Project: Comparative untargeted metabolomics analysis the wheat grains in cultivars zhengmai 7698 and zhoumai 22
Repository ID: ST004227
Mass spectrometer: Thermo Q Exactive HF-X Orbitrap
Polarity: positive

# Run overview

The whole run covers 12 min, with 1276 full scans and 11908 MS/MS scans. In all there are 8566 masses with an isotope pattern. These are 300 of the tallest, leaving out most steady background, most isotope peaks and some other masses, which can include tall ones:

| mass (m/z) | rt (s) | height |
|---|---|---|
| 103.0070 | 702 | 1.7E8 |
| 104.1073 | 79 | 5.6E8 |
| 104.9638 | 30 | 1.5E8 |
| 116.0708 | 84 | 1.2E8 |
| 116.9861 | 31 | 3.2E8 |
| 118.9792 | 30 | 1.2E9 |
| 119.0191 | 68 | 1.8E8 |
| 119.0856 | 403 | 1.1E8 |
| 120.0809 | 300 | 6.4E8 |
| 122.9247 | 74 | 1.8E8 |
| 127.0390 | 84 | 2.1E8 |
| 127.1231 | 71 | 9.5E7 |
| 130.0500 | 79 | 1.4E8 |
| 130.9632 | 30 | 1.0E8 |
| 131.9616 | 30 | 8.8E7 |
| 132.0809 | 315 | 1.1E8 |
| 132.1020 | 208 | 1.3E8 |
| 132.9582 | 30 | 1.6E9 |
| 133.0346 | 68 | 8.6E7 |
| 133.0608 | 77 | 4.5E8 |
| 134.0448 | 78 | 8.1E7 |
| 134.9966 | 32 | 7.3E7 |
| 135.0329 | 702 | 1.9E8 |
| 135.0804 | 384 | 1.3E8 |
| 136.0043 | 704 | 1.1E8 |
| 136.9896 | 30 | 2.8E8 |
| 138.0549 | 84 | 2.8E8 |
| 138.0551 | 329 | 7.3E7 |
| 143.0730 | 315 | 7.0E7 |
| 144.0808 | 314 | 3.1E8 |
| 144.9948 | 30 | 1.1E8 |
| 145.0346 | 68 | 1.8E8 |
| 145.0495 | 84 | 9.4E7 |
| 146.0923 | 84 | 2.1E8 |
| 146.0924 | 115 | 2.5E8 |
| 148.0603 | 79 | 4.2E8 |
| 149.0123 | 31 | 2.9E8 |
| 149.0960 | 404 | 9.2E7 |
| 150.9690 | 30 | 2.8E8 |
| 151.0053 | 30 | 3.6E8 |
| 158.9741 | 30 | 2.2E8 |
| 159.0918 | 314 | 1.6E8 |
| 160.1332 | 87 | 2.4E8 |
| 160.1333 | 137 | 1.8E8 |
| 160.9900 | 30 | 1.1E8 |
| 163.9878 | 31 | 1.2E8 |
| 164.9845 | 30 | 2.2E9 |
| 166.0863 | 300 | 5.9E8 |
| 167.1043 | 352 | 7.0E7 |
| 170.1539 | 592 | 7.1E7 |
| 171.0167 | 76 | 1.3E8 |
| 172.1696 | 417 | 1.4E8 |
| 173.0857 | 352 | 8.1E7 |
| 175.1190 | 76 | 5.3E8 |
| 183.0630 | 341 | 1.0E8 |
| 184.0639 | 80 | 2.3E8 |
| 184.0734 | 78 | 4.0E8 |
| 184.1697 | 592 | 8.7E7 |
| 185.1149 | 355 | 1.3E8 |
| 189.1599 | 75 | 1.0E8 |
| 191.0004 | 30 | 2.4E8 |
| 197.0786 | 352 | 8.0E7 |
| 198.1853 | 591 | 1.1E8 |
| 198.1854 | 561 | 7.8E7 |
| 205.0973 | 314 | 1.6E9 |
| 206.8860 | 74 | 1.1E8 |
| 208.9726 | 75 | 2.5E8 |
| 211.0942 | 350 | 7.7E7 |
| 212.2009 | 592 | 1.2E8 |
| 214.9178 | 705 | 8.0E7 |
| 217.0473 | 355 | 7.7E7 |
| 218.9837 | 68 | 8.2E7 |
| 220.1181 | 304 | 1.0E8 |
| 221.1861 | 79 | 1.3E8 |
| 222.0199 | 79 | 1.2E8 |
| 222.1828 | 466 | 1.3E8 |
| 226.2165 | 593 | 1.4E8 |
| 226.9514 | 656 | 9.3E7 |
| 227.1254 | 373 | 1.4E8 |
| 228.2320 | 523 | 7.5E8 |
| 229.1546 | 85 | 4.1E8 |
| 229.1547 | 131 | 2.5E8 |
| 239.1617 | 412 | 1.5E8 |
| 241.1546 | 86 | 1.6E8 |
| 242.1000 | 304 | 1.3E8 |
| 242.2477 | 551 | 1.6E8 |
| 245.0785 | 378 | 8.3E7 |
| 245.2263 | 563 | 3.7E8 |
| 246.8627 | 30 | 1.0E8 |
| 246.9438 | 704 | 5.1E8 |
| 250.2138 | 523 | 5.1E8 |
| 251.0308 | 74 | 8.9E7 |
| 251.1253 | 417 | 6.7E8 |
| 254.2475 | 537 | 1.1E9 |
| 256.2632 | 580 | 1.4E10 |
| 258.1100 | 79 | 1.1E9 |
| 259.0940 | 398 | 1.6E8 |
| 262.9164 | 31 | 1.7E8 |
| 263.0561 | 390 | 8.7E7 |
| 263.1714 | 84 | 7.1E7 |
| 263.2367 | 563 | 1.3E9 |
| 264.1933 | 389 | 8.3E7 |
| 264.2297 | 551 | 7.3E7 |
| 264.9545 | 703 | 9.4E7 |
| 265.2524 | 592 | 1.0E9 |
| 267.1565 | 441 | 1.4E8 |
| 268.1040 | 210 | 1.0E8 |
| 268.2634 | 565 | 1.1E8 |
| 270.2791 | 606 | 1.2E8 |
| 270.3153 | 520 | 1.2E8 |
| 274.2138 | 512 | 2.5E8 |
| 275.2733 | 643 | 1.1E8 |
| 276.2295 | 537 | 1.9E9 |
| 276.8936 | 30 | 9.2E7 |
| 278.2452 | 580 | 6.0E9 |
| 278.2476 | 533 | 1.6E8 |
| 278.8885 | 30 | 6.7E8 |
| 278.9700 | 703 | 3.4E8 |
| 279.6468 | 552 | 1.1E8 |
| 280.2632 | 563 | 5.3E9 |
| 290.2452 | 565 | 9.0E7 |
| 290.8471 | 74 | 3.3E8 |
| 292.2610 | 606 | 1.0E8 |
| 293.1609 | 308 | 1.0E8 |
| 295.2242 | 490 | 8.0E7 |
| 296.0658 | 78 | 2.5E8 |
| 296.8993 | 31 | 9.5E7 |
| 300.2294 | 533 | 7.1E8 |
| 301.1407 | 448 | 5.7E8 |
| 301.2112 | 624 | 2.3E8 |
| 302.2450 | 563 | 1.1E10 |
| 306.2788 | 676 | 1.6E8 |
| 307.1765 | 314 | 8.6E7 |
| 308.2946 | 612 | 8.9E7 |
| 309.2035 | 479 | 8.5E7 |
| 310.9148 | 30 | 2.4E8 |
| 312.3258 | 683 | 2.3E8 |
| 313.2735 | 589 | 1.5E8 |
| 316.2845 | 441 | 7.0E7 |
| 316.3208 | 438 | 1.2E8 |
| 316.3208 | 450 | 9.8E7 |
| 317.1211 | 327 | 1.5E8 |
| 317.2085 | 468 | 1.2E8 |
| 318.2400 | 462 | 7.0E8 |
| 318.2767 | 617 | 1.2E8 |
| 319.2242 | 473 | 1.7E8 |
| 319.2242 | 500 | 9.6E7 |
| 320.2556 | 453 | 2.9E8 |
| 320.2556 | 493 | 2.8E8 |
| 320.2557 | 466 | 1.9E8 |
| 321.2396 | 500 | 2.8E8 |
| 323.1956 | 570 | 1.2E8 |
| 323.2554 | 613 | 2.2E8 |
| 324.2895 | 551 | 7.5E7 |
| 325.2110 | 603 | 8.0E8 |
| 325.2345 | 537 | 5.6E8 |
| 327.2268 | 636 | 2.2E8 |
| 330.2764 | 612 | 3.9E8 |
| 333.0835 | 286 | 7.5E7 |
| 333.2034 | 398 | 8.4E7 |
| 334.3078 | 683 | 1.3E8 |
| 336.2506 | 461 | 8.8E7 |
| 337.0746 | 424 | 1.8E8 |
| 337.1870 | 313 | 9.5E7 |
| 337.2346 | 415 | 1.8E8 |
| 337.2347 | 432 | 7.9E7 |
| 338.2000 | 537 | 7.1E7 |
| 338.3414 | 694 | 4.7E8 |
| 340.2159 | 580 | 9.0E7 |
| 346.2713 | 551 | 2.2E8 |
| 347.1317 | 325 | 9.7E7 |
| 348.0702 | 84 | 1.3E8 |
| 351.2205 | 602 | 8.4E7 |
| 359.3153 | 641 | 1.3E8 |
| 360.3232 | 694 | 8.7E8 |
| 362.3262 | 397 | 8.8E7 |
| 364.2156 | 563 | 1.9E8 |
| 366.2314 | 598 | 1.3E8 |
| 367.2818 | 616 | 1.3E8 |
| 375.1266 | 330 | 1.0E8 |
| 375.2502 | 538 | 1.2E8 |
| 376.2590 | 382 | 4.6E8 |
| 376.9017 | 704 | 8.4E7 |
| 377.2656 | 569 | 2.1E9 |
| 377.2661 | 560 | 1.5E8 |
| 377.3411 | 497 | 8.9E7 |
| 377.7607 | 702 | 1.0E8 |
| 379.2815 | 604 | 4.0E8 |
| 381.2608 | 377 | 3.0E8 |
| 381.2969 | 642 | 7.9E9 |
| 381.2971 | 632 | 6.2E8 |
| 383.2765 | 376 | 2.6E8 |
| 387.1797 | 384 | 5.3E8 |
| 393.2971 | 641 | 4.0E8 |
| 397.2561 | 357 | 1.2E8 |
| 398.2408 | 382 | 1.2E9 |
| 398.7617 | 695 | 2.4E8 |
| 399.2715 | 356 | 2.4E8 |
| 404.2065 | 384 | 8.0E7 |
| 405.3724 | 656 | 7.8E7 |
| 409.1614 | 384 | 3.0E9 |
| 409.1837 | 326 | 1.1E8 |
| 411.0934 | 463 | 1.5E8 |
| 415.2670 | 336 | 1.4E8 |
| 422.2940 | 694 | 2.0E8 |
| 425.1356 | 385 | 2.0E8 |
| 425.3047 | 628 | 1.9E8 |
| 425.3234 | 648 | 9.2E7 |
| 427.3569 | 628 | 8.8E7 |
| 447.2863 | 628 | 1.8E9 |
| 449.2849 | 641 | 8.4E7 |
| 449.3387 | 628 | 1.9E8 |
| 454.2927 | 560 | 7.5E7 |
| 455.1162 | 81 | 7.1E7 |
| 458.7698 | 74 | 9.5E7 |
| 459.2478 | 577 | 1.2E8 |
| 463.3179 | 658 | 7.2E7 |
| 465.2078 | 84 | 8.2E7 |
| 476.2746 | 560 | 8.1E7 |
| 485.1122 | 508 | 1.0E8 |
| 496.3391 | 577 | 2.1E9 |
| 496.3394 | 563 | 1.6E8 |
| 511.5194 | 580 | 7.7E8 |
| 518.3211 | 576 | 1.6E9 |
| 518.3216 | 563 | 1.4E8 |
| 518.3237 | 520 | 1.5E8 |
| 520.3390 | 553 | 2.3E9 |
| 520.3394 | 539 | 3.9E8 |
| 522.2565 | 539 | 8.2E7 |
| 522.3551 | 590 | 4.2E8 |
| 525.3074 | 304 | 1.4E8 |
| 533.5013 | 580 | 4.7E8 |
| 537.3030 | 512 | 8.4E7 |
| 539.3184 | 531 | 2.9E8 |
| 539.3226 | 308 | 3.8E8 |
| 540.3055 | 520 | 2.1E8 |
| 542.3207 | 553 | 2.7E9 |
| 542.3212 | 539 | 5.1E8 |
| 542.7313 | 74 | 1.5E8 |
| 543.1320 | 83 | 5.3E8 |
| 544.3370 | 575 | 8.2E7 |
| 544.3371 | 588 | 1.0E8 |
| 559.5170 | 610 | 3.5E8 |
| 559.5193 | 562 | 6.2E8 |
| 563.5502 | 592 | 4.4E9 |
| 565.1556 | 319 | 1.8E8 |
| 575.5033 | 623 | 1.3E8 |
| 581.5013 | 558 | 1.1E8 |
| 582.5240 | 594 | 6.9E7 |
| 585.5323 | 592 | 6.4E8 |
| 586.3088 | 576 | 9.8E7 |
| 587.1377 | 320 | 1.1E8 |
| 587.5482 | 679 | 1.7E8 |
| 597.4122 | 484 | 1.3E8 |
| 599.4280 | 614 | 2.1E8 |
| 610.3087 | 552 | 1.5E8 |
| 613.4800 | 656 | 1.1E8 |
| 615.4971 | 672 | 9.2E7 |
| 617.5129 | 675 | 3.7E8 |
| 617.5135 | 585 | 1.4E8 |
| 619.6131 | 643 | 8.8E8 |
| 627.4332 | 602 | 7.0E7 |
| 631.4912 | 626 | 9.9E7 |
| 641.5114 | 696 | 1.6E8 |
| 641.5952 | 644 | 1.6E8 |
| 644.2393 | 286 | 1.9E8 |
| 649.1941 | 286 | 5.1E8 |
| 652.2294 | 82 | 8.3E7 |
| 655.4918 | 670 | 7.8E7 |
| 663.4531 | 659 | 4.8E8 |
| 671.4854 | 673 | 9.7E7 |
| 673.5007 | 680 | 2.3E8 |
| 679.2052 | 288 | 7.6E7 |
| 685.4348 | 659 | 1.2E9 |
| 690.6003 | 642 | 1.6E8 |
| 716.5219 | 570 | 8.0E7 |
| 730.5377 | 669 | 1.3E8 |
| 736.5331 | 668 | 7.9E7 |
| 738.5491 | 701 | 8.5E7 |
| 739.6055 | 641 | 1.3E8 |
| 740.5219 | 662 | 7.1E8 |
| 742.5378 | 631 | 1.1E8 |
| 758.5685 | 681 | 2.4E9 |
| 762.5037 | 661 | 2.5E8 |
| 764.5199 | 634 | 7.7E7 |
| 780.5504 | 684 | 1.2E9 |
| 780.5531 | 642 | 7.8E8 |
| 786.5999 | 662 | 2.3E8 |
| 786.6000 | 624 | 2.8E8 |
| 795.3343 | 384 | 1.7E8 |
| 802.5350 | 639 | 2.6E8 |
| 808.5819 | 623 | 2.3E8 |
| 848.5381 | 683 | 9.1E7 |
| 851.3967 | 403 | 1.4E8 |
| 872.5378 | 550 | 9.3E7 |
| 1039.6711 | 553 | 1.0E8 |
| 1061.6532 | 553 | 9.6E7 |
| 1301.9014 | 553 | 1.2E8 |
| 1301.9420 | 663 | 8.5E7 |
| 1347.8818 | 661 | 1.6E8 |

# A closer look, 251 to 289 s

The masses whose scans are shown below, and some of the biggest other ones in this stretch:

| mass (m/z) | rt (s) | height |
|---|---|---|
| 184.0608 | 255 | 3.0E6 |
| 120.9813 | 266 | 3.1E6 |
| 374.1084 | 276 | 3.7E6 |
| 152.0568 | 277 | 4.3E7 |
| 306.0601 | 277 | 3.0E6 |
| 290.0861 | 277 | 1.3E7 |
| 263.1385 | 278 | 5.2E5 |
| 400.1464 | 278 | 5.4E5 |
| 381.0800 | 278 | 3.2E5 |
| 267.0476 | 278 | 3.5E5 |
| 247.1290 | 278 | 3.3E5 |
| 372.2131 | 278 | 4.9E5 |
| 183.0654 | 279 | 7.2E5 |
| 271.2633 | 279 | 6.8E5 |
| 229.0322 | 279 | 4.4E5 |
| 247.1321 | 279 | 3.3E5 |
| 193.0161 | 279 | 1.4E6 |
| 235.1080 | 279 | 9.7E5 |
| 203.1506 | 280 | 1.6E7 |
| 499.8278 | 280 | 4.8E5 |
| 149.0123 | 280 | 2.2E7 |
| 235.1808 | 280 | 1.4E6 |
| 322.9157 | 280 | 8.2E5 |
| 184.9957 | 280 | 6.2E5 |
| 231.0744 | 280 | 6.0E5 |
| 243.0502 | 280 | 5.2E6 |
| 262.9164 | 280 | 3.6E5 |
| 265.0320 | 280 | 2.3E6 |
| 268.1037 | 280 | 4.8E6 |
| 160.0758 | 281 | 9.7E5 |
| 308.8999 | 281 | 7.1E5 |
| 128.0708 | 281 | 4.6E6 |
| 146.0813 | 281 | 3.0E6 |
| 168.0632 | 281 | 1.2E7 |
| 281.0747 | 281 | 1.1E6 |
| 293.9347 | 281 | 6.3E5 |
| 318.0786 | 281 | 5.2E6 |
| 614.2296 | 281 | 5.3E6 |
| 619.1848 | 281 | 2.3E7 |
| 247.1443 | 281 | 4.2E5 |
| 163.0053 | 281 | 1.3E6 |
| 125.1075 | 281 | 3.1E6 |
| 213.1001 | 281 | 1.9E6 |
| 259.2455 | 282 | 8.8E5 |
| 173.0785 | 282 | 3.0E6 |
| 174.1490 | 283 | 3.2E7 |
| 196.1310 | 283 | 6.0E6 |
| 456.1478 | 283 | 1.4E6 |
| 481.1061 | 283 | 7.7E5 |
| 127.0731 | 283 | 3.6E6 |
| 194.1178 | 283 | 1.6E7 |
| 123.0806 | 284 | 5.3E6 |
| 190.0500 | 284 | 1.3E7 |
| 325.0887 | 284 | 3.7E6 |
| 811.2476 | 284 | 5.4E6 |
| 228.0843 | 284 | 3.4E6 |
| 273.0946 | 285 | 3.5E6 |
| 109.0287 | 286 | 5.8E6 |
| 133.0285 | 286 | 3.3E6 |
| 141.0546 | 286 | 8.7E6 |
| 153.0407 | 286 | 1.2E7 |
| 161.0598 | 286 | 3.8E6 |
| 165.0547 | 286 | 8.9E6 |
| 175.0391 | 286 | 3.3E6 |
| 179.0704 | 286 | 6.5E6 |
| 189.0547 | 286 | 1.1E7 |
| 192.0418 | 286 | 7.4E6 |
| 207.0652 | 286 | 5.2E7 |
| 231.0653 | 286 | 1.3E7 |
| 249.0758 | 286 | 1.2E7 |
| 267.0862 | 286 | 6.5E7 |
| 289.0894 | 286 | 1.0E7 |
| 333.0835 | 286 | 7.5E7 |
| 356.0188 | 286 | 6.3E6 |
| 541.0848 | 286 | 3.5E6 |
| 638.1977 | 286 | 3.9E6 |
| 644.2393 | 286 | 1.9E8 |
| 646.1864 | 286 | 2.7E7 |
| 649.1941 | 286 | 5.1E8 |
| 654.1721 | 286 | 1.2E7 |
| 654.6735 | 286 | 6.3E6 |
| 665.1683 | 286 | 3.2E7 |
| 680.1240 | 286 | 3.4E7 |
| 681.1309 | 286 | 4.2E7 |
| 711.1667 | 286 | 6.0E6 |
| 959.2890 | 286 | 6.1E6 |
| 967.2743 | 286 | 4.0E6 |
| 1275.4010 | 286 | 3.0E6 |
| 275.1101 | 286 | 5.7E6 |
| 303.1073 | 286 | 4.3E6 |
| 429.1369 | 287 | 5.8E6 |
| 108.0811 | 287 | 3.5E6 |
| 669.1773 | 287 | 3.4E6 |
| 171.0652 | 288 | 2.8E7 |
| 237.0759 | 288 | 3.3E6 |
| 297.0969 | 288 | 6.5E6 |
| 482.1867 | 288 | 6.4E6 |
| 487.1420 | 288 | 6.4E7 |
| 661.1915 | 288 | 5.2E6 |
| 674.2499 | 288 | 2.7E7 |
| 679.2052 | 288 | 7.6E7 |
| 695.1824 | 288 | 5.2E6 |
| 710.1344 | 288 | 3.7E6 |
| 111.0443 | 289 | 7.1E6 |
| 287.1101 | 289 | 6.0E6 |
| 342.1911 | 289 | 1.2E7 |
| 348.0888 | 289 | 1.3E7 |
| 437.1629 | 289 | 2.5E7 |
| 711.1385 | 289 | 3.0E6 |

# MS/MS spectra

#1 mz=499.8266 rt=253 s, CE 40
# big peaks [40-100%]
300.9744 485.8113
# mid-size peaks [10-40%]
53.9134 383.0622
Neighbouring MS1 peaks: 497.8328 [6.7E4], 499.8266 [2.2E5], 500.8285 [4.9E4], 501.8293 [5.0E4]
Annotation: Reads as inorganic or metal-containing ion.

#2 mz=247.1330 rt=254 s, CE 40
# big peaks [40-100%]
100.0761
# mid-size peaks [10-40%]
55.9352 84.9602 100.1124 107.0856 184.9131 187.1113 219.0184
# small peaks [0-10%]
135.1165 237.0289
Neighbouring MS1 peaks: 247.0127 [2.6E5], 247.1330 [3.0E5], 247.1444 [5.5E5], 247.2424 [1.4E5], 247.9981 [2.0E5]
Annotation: Ion formula probably C15H19O3+. The call may need more than this one scan. The spectrum may be mixed.

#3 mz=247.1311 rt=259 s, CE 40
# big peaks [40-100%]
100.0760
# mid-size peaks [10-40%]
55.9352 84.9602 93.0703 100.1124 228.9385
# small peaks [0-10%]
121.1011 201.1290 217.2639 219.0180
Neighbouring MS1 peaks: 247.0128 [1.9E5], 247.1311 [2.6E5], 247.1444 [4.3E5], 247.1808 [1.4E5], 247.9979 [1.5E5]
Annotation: Low-mass fragments fit 121.1011 C9H13+, 100.1124 C6H14N+, 100.0760 C5H10NO+, 93.0703 C7H9+. The spectrum may be mixed.

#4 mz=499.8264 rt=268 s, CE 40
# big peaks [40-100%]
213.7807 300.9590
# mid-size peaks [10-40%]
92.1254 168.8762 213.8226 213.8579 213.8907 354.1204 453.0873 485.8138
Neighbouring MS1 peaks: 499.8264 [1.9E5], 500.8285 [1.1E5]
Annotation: Reads as inorganic or metal-containing ion.

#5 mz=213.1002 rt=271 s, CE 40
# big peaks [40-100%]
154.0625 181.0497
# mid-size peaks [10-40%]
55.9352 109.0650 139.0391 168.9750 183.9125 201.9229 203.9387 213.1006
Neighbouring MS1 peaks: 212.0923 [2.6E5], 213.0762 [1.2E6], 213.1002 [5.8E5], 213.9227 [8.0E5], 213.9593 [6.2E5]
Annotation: Low-mass fragments fit 109.0650 C7H9O+. The spectrum may be mixed.

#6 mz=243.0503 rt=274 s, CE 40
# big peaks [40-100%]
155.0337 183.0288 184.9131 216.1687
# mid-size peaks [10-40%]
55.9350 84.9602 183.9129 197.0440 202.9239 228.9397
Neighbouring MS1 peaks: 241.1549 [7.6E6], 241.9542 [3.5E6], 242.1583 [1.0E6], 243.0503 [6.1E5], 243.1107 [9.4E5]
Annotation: Mass differences fit C2H4O2 to 183.0288. The spectrum may be mixed.

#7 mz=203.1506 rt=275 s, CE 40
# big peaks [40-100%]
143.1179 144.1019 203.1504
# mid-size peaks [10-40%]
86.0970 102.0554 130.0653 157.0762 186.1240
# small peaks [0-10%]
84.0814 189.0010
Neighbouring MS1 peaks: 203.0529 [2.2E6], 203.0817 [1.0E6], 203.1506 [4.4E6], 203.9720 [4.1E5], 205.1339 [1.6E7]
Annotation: Likely formula C8H18N4O2 ([M+H]+, ion C8H19N4O2+). The spectrum may be mixed.
Candidates for C8H18N4O2 [M+H]+, with the chance of each:
16% COCC(=O)NCCCCNC(=N)N (in silico)
4% CC(O)C(=O)NCCCCNC(=N)N (in silico)
80% something else
Annotated peaks:
m/z 84.0814 C5H10N+
m/z 86.0970 C5H12N+
m/z 102.0554 C4H8NO2+
m/z 143.1179 C7H15N2O+ loss of CH4N2O
m/z 144.1019 C7H14NO2+ loss of CH5N3
m/z 186.1240 C8H16N3O2+ loss of NH3
m/z 203.1504 C8H19N4O2+ precursor

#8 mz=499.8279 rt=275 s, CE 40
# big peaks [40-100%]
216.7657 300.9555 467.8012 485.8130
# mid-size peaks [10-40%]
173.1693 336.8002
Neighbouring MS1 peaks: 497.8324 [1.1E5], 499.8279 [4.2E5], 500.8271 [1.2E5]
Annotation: Reads as inorganic or metal-containing ion.

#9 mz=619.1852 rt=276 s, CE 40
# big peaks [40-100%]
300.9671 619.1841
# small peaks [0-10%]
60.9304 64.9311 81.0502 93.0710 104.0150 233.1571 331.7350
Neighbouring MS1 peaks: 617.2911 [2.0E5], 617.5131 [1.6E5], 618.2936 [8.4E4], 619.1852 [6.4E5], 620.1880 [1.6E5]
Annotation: Likely formula C24H36O17 ([M+Na]+, ion C24H36NaO17+). A better scan would help confirm this.
Annotated peaks:
m/z 93.0710 C7H9+
m/z 619.1841 C24H36NaO17+ precursor

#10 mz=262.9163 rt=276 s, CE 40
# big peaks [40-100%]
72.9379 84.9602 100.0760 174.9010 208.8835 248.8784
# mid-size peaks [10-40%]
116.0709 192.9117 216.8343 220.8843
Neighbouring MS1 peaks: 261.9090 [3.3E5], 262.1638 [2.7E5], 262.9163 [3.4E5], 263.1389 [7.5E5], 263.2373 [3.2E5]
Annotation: No annotation. The spectrum may be mixed.

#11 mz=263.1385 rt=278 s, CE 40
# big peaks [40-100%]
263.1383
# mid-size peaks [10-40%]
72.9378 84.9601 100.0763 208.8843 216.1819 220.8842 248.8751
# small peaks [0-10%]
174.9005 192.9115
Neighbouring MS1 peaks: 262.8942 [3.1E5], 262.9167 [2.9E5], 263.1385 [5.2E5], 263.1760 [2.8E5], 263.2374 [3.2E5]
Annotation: Low-mass fragments fit 100.0763 C5H10NO+. The spectrum may be mixed.

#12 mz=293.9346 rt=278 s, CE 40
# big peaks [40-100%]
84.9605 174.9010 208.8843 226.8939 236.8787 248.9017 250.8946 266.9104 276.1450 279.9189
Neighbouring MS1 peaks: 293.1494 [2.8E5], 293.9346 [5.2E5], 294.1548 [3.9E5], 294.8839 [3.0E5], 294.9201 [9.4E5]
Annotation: Reads as inorganic or metal-containing ion.

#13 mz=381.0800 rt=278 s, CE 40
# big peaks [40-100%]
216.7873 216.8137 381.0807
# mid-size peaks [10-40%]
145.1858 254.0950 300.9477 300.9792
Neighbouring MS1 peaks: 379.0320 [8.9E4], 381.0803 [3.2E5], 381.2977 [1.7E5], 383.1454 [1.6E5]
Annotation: Reads as inorganic or metal-containing ion.

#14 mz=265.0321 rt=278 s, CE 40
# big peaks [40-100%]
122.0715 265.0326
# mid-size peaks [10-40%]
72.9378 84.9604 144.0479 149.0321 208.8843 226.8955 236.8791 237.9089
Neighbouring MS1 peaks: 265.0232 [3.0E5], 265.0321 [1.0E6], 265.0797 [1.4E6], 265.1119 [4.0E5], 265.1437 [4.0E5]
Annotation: The ion is C10H10NaO7+. Another ion of the same compound would help confirm this. The spectrum may be mixed.

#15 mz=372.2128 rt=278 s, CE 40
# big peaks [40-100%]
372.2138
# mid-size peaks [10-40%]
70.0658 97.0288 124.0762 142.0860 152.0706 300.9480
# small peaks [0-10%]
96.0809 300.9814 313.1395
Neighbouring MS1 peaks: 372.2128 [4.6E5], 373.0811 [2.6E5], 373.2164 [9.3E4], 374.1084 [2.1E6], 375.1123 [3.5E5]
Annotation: Ion formula probably C17H30N3O6+.
Candidates for C17H29N3O6 [M+H]+, with the chance of each:
16% Propioxatin A, CCCC(CC(=O)NO)C(=O)N1CCCC1C(=O)NC(C(=O)O)C(C)C
84% something else
Annotated peaks:
m/z 70.0658 C4H8N+
m/z 96.0809 C6H10N+
m/z 97.0288 C5H5O2+
m/z 124.0762 C7H10NO+
m/z 142.0860 C7H12NO2+
m/z 152.0706 C8H10NO2+
m/z 313.1395 C14H21N2O6+ loss of C3H9N
m/z 372.2138 C17H30N3O6+ precursor

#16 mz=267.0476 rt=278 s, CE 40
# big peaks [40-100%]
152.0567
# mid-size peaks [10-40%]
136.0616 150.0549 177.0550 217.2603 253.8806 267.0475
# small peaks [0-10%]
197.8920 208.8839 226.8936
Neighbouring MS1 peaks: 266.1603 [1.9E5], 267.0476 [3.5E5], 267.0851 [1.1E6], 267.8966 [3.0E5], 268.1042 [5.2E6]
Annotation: The ion is C10H12NaO7+. Another ion of the same compound would help confirm this. Much of the strong signal is not assigned to this ion. The spectrum may be mixed.

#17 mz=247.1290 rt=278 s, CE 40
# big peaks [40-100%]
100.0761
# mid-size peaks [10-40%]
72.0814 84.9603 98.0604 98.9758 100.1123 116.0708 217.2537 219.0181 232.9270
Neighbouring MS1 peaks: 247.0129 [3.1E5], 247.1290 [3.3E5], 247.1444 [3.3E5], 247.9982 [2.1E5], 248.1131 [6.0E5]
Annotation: Likely formula C10H18N2O5 ([M+H]+, ion C10H19N2O5+). The spectrum may be mixed.
Annotated peaks:
m/z 72.0814 C4H10N+
m/z 98.0604 C5H8NO+
m/z 100.0761 C5H10NO+
m/z 100.1123 C6H14N+
m/z 116.0708 C5H10NO2+

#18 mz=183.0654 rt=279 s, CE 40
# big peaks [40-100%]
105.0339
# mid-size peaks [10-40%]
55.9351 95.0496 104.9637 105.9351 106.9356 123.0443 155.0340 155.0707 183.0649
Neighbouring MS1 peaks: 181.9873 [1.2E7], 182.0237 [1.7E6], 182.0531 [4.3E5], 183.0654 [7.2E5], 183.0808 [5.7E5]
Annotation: Ion formula probably C9H11O4+. The spectrum may be mixed.
Annotated peaks:
m/z 95.0496 C6H7O+ loss of C3H4O3
m/z 105.0339 C7H5O+ loss of C2H6O3
m/z 123.0443 C7H7O2+ loss of C2H4O2
m/z 155.0340 C7H7O4+ loss of C2H4
m/z 155.0707 C8H11O3+ loss of CO
m/z 183.0649 C9H11O4+ precursor

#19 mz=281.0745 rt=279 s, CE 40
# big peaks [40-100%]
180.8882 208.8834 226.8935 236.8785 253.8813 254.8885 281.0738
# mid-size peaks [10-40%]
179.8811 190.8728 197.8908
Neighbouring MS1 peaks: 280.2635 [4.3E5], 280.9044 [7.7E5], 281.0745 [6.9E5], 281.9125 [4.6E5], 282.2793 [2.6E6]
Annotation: Reads as inorganic or metal-containing ion. The spectrum may be mixed.

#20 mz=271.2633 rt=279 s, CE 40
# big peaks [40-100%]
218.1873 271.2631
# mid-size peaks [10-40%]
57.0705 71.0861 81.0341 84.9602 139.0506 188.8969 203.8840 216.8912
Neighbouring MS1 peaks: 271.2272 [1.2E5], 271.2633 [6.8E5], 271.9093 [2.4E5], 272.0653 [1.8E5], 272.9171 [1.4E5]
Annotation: Low-mass fragments fit 71.0861 C5H11+, 57.0705 C4H9+.

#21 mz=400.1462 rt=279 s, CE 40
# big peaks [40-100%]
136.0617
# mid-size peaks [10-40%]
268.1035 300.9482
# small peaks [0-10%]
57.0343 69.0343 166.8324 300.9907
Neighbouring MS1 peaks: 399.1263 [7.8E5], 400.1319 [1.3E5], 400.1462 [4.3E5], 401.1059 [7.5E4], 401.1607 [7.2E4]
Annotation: Tentatively Nc1ncnc2c1ncn2C1OC(COC2OC(CO)C(O)C2O)C(O)C1O or a related isomer (C15H21N5O8, [M+H]+).
Candidates for C15H21N5O8 [M+H]+, with the chance of each:
34% Nc1ncnc2c1ncn2C1OC(COC2OC(CO)C(O)C2O)C(O)C1O
18% Nc1ncnc2c1ncn2C1OC(CO)C(OC2OC(CO)C(O)C2O)C1O
11% Nc1ncnc2c1ncn2C1OC(CO)C(O)C1OC1OC(CO)C(O)C1O
4% Nc1ncnc2c1ncn2C1OC(COC2OCC(O)C(O)C2O)C(O)C1O
4% OCC1OC(Nc2ncnc3c2ncn3C2OC(CO)C(O)C2O)C(O)C1O
29% something else
Annotated peaks:
m/z 69.0343 C4H5O+

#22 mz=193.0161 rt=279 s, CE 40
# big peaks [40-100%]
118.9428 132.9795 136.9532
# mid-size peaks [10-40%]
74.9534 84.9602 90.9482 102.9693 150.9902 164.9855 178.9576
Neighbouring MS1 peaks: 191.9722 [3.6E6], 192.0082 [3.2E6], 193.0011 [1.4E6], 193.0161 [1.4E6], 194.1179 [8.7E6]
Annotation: Reads as inorganic or metal-containing ion. The spectrum may be mixed.

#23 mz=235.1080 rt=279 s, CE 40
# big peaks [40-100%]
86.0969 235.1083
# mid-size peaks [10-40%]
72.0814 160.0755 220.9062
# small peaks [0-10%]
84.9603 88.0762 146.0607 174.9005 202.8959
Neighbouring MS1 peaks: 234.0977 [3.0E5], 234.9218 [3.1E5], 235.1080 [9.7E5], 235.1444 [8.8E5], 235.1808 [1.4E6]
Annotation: Ion formula probably C12H15N2O3+. A better scan would help confirm this. The spectrum may be mixed.

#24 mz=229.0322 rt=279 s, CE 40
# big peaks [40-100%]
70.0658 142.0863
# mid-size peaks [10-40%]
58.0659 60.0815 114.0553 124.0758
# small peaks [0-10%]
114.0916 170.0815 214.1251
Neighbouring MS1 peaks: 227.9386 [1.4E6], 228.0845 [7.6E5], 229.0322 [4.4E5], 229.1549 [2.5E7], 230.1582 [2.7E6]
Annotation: No annotation. The spectrum may be mixed.

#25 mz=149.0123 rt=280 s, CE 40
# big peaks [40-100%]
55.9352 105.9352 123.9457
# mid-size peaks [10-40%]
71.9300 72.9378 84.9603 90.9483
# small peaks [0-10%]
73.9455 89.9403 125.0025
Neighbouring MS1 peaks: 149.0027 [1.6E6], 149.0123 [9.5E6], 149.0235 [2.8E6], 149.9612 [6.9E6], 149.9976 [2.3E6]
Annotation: Reads as inorganic or metal-containing ion.

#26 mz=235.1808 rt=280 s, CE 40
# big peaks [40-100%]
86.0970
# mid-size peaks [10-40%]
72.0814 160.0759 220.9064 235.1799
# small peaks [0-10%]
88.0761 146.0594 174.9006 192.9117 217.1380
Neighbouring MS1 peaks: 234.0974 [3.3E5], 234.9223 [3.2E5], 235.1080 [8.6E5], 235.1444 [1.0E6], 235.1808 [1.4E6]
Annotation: Likely formula C14H22N2O ([M+H]+, ion C14H23N2O+). The spectrum may be mixed.
Annotated peaks:
m/z 72.0814 C4H10N+
m/z 86.0970 C5H12N+
m/z 88.0761 C4H10NO+
m/z 235.1799 C14H23N2O+ precursor

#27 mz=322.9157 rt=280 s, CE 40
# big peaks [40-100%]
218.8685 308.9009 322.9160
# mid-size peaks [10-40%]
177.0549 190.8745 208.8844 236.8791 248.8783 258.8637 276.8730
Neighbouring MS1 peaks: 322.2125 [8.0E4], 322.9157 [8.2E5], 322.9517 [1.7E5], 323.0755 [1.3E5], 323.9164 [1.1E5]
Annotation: Reads as inorganic or metal-containing ion.

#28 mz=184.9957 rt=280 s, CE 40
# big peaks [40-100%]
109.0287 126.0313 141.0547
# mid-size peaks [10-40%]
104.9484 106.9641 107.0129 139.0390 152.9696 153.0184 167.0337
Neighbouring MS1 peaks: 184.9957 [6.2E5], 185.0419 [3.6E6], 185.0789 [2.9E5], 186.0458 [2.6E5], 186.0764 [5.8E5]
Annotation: Unknown. The spectrum may be mixed.

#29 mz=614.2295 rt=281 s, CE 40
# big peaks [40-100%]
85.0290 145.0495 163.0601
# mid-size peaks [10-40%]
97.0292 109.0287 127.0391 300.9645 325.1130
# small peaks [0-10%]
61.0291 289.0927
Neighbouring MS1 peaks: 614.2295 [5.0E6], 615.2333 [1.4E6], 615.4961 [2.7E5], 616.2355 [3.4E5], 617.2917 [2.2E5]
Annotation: Appears at about the same time as scan 9, and the two masses fit one molecule, C24H36O17, as [M+Na]+ there and [M+NH4]+ here. Tentatively OCC1OC(OC2C(CO)OC(OC3C(CO)OC(Oc4ccc(O)cc4)C(O)C3O)C(O)C2O)C(O)C(O)C1O or a related isomer (C24H36O17, [M+NH4]+).
Candidates for C24H36O17 [M+NH4]+, with the chance of each:
10% OCC1OC(OC2C(CO)OC(OC3C(CO)OC(Oc4ccc(O)cc4)C(O)C3O)C(O)C2O)C(O)C(O)C1O
3% OCC1OC(OCC2OC(OCC3OC(Oc4ccc(O)cc4)C(O)C(O)C3O)C(O)C(O)C2O)C(O)C(O)C1O
87% something else
Annotated peaks:
m/z 61.0291 C2H5O2+
m/z 85.0290 C4H5O2+
m/z 97.0292 C5H5O2+
m/z 109.0287 C6H5O2+
m/z 127.0391 C6H7O3+
m/z 145.0495 C6H9O4+
m/z 163.0601 C6H11O5+
m/z 289.0927 C12H17O8+
m/z 325.1130 C12H21O10+

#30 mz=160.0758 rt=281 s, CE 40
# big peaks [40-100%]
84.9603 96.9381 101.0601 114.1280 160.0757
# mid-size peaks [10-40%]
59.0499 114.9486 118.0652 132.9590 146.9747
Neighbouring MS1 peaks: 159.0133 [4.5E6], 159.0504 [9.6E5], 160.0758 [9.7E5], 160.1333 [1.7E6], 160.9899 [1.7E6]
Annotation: Ion formula probably C10H10NO+. May be an in-source fragment. Much of the strong signal is not assigned to this ion. The spectrum may be mixed.

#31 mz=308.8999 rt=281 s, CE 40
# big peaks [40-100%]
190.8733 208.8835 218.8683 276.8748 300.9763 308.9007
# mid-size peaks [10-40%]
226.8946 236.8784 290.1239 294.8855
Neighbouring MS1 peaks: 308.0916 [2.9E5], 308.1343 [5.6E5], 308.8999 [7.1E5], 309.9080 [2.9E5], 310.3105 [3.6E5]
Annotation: Reads as inorganic or metal-containing ion.

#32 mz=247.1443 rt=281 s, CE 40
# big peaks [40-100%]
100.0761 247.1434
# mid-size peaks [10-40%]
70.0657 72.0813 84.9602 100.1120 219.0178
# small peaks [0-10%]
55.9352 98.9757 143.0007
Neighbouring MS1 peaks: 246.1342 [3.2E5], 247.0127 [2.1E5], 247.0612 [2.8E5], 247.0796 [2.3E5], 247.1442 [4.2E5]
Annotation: Ion formula probably C14H19N2O2+. A better scan would help confirm this. The spectrum may be mixed.
Annotated peaks:
m/z 70.0657 C4H8N+
m/z 72.0813 C4H10N+
m/z 100.0761 C5H10NO+
m/z 100.1120 C6H14N+
m/z 247.1434 C14H19N2O2+ precursor

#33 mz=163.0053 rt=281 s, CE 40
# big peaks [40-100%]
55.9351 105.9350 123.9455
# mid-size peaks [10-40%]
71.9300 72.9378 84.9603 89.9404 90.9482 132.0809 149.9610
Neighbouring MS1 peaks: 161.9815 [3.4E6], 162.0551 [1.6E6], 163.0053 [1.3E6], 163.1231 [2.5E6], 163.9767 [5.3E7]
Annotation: Reads as inorganic or metal-containing ion. The spectrum may be mixed.

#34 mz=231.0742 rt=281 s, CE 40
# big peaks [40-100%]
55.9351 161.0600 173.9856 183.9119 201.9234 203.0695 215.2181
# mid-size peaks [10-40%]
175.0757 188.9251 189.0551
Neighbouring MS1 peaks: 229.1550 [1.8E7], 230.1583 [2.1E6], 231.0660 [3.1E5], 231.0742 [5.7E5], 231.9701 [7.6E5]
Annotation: Not annotated. The spectrum may be mixed.

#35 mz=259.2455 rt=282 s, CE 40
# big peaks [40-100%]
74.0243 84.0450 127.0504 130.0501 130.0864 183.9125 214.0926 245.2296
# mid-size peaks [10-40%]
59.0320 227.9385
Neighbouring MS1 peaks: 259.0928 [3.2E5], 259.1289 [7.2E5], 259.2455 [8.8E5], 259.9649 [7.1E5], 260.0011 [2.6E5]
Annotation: Unknown. The spectrum may be mixed.

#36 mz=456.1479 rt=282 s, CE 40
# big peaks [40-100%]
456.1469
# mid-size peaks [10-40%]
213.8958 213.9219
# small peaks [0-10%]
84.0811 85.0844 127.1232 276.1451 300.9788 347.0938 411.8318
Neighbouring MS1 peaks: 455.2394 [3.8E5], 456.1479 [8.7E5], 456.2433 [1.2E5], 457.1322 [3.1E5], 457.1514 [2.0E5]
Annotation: Ion formula probably C18H27NNaO11+. A better scan would help confirm this.

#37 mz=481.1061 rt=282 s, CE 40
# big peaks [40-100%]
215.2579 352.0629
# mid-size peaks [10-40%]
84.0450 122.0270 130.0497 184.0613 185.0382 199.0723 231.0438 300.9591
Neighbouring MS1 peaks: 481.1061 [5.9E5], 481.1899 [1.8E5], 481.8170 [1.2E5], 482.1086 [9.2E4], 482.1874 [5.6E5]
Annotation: Low-mass fragments fit 130.0497 C5H8NO3+, 84.0450 C4H6NO+.

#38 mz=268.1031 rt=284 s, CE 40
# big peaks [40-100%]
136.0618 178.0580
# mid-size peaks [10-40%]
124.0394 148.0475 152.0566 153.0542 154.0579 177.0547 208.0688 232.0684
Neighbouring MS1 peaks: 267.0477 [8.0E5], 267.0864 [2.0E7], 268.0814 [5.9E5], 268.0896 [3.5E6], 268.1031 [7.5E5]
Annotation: Likely Adenosine, Nc1ncnc2c1ncn2C1OC(CO)C(O)C1O or a close isomer (C10H13N5O4, [M+H]+). A better scan would help confirm this. The spectrum may be mixed.
Candidates for C10H13N5O4 [M+H]+, with the chance of each:
37% Adenosine, Nc1ncnc2c1ncn2C1OC(CO)C(O)C1O
63% something else
Annotated peaks:
m/z 124.0394 C6H6NO2+
m/z 136.0618 C5H6N5+
m/z 152.0566 C5H6N5O+
m/z 177.0547 C8H7N3O2+•

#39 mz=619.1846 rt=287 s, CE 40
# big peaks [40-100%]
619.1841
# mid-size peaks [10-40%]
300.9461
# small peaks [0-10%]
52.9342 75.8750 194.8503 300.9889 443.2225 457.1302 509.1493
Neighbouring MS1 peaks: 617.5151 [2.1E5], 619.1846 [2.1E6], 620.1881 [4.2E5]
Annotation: Elutes with scan 29, and together they fit one molecule, C24H36O17, as [M+NH4]+ there and [M+Na]+ here. The ion is then C24H36NaO17+.

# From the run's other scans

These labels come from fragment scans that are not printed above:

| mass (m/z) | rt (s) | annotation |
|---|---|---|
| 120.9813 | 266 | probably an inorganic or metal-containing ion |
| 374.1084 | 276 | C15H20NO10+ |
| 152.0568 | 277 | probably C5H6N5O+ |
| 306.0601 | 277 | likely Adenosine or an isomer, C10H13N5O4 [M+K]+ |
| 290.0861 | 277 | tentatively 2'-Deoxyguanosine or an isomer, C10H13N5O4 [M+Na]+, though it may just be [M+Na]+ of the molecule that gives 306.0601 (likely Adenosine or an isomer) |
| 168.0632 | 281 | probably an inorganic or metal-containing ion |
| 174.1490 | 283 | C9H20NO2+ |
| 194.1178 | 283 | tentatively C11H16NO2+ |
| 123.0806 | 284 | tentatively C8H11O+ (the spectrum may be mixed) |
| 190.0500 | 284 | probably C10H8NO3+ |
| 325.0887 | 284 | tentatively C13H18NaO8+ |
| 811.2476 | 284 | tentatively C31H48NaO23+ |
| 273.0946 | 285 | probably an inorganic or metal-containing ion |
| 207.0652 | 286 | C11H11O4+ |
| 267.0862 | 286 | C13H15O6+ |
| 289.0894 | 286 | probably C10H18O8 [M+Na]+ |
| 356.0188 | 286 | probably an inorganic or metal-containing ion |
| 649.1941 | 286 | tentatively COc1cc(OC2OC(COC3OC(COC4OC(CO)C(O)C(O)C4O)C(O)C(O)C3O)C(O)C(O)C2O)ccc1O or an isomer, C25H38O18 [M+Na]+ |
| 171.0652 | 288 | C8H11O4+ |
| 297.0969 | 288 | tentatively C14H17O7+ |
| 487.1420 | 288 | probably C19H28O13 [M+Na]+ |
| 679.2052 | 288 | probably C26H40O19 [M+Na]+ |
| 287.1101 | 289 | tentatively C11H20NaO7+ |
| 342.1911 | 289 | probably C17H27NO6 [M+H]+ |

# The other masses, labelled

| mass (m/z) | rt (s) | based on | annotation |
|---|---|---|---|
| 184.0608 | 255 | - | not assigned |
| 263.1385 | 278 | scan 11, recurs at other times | not assigned (perhaps background, or a peak's tail) |
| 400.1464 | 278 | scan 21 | tentatively Nc1ncnc2c1ncn2C1OC(COC2OC(CO)C(O)C2O)C(O)C1O or an isomer, C15H21N5O8 [M+H]+ |
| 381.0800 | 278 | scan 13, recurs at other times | probably an inorganic or metal-containing ion (perhaps background, or a peak's tail) |
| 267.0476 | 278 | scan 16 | probably C10H12NaO7+ (the spectrum may be mixed) |
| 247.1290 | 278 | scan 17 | probably C10H18N2O5 [M+H]+ (the spectrum may be mixed) |
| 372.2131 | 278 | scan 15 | tentatively C17H30N3O6+ |
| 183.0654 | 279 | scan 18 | tentatively C9H11O4+ (the spectrum may be mixed) |
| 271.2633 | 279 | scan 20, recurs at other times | not assigned (perhaps background, or a peak's tail) |
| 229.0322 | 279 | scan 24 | not assigned |
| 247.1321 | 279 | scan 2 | tentatively C15H19O3+ (the spectrum may be mixed) |
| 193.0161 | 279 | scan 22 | probably an inorganic or metal-containing ion |
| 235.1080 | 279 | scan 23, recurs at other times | tentatively C12H15N2O3+ (the spectrum may be mixed) (perhaps background, or a peak's tail) |
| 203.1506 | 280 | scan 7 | probably C8H18N4O2 [M+H]+ (the spectrum may be mixed) |
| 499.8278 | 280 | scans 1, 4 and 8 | probably an inorganic or metal-containing ion |
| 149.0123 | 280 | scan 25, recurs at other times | probably an inorganic or metal-containing ion (perhaps background, or a peak's tail) |
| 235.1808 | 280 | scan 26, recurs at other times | probably C14H22N2O [M+H]+ (the spectrum may be mixed) (perhaps background, or a peak's tail) |
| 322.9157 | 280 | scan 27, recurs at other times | probably an inorganic or metal-containing ion (perhaps background, or a peak's tail) |
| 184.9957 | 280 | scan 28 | not assigned |
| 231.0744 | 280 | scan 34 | not assigned |
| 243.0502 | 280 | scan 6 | not assigned |
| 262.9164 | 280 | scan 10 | not assigned |
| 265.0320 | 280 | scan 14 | probably C10H10NaO7+ (the spectrum may be mixed) |
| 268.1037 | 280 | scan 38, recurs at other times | likely Adenosine or an isomer, C10H13N5O4 [M+H]+ (the spectrum may be mixed) (perhaps background, or a peak's tail) |
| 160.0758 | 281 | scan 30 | tentatively C10H10NO+ (the spectrum may be mixed) |
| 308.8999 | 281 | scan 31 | probably an inorganic or metal-containing ion |
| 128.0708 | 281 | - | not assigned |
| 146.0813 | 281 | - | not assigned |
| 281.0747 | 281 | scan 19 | probably an inorganic or metal-containing ion |
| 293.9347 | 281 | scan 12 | probably an inorganic or metal-containing ion |
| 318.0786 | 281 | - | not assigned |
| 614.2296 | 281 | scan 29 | tentatively OCC1OC(OC2C(CO)OC(OC3C(CO)OC(Oc4ccc(O)cc4)C(O)C3O)C(O)C2O)C(O)C(O)C1O or an isomer, C24H36O17 [M+NH4]+ |
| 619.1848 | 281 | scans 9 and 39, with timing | probably [M+Na]+ of the molecule that gives 614.2296 (C24H36O17) |
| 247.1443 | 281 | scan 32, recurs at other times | tentatively C14H19N2O2+ (the spectrum may be mixed) (perhaps background, or a peak's tail) |
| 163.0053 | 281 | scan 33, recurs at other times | probably an inorganic or metal-containing ion (perhaps background, or a peak's tail) |
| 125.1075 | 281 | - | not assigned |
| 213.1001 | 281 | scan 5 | not assigned |
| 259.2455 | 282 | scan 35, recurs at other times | not assigned (perhaps background, or a peak's tail) |
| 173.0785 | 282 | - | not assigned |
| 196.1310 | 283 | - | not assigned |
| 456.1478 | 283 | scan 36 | tentatively C18H27NNaO11+ |
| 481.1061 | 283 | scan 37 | not assigned |
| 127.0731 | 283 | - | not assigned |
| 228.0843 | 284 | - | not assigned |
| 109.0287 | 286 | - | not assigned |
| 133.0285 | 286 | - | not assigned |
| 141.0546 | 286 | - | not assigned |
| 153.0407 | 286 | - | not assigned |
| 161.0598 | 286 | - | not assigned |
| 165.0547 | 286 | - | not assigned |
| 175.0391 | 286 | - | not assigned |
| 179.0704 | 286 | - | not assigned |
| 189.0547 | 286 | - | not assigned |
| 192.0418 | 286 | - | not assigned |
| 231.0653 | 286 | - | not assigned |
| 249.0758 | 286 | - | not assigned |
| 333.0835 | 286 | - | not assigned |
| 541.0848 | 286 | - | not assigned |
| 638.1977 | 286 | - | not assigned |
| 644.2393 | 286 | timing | probably [M+NH4]+ of the molecule that gives 649.1941 (C25H38O18) |
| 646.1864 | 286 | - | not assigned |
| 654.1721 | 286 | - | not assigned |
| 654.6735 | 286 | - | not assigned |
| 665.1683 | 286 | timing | probably [M+K]+ of the molecule that gives 649.1941 (C25H38O18) |
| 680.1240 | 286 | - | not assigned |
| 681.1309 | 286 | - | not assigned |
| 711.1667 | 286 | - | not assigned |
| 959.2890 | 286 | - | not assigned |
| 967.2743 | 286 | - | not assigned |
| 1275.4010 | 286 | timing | probably [2M+Na]+ of the molecule that gives 649.1941 (C25H38O18) |
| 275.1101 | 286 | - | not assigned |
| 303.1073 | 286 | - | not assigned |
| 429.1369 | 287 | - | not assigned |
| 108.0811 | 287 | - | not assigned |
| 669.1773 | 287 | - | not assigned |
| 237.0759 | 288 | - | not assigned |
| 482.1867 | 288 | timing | probably [M+NH4]+ of the molecule that gives 487.1420 (C19H28O13) |
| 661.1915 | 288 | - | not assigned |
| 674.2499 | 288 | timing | probably [M+NH4]+ of the molecule that gives 679.2052 (C26H40O19) |
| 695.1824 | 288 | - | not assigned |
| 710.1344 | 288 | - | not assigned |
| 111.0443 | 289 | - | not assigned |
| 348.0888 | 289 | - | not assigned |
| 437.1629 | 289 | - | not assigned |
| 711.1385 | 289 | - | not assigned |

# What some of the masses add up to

- At 281 s, 2 masses probably come from one molecule, tentatively OCC1OC(OC2C(CO)OC(OC3C(CO)OC(Oc4ccc(O)cc4)C(O)C3O)C(O)C2O)C(O)C(O)C1O or an isomer (C24H36O17): 614.2296 [M+NH4]+ and 619.1848 [M+Na]+.
- At 286 s, 4 masses probably come from one molecule, tentatively COc1cc(OC2OC(COC3OC(COC4OC(CO)C(O)C(O)C4O)C(O)C(O)C3O)C(O)C(O)C2O)ccc1O or an isomer (C25H38O18): 649.1941 [M+Na]+, 644.2393 [M+NH4]+, 665.1683 [M+K]+ and 1275.4010 [2M+Na]+.
- At 288 s, 2 masses probably come from one molecule, C26H40O19: 679.2052 [M+Na]+ and 674.2499 [M+NH4]+.
- At 288 s, 2 masses probably come from one molecule, C19H28O13: 487.1420 [M+Na]+ and 482.1867 [M+NH4]+.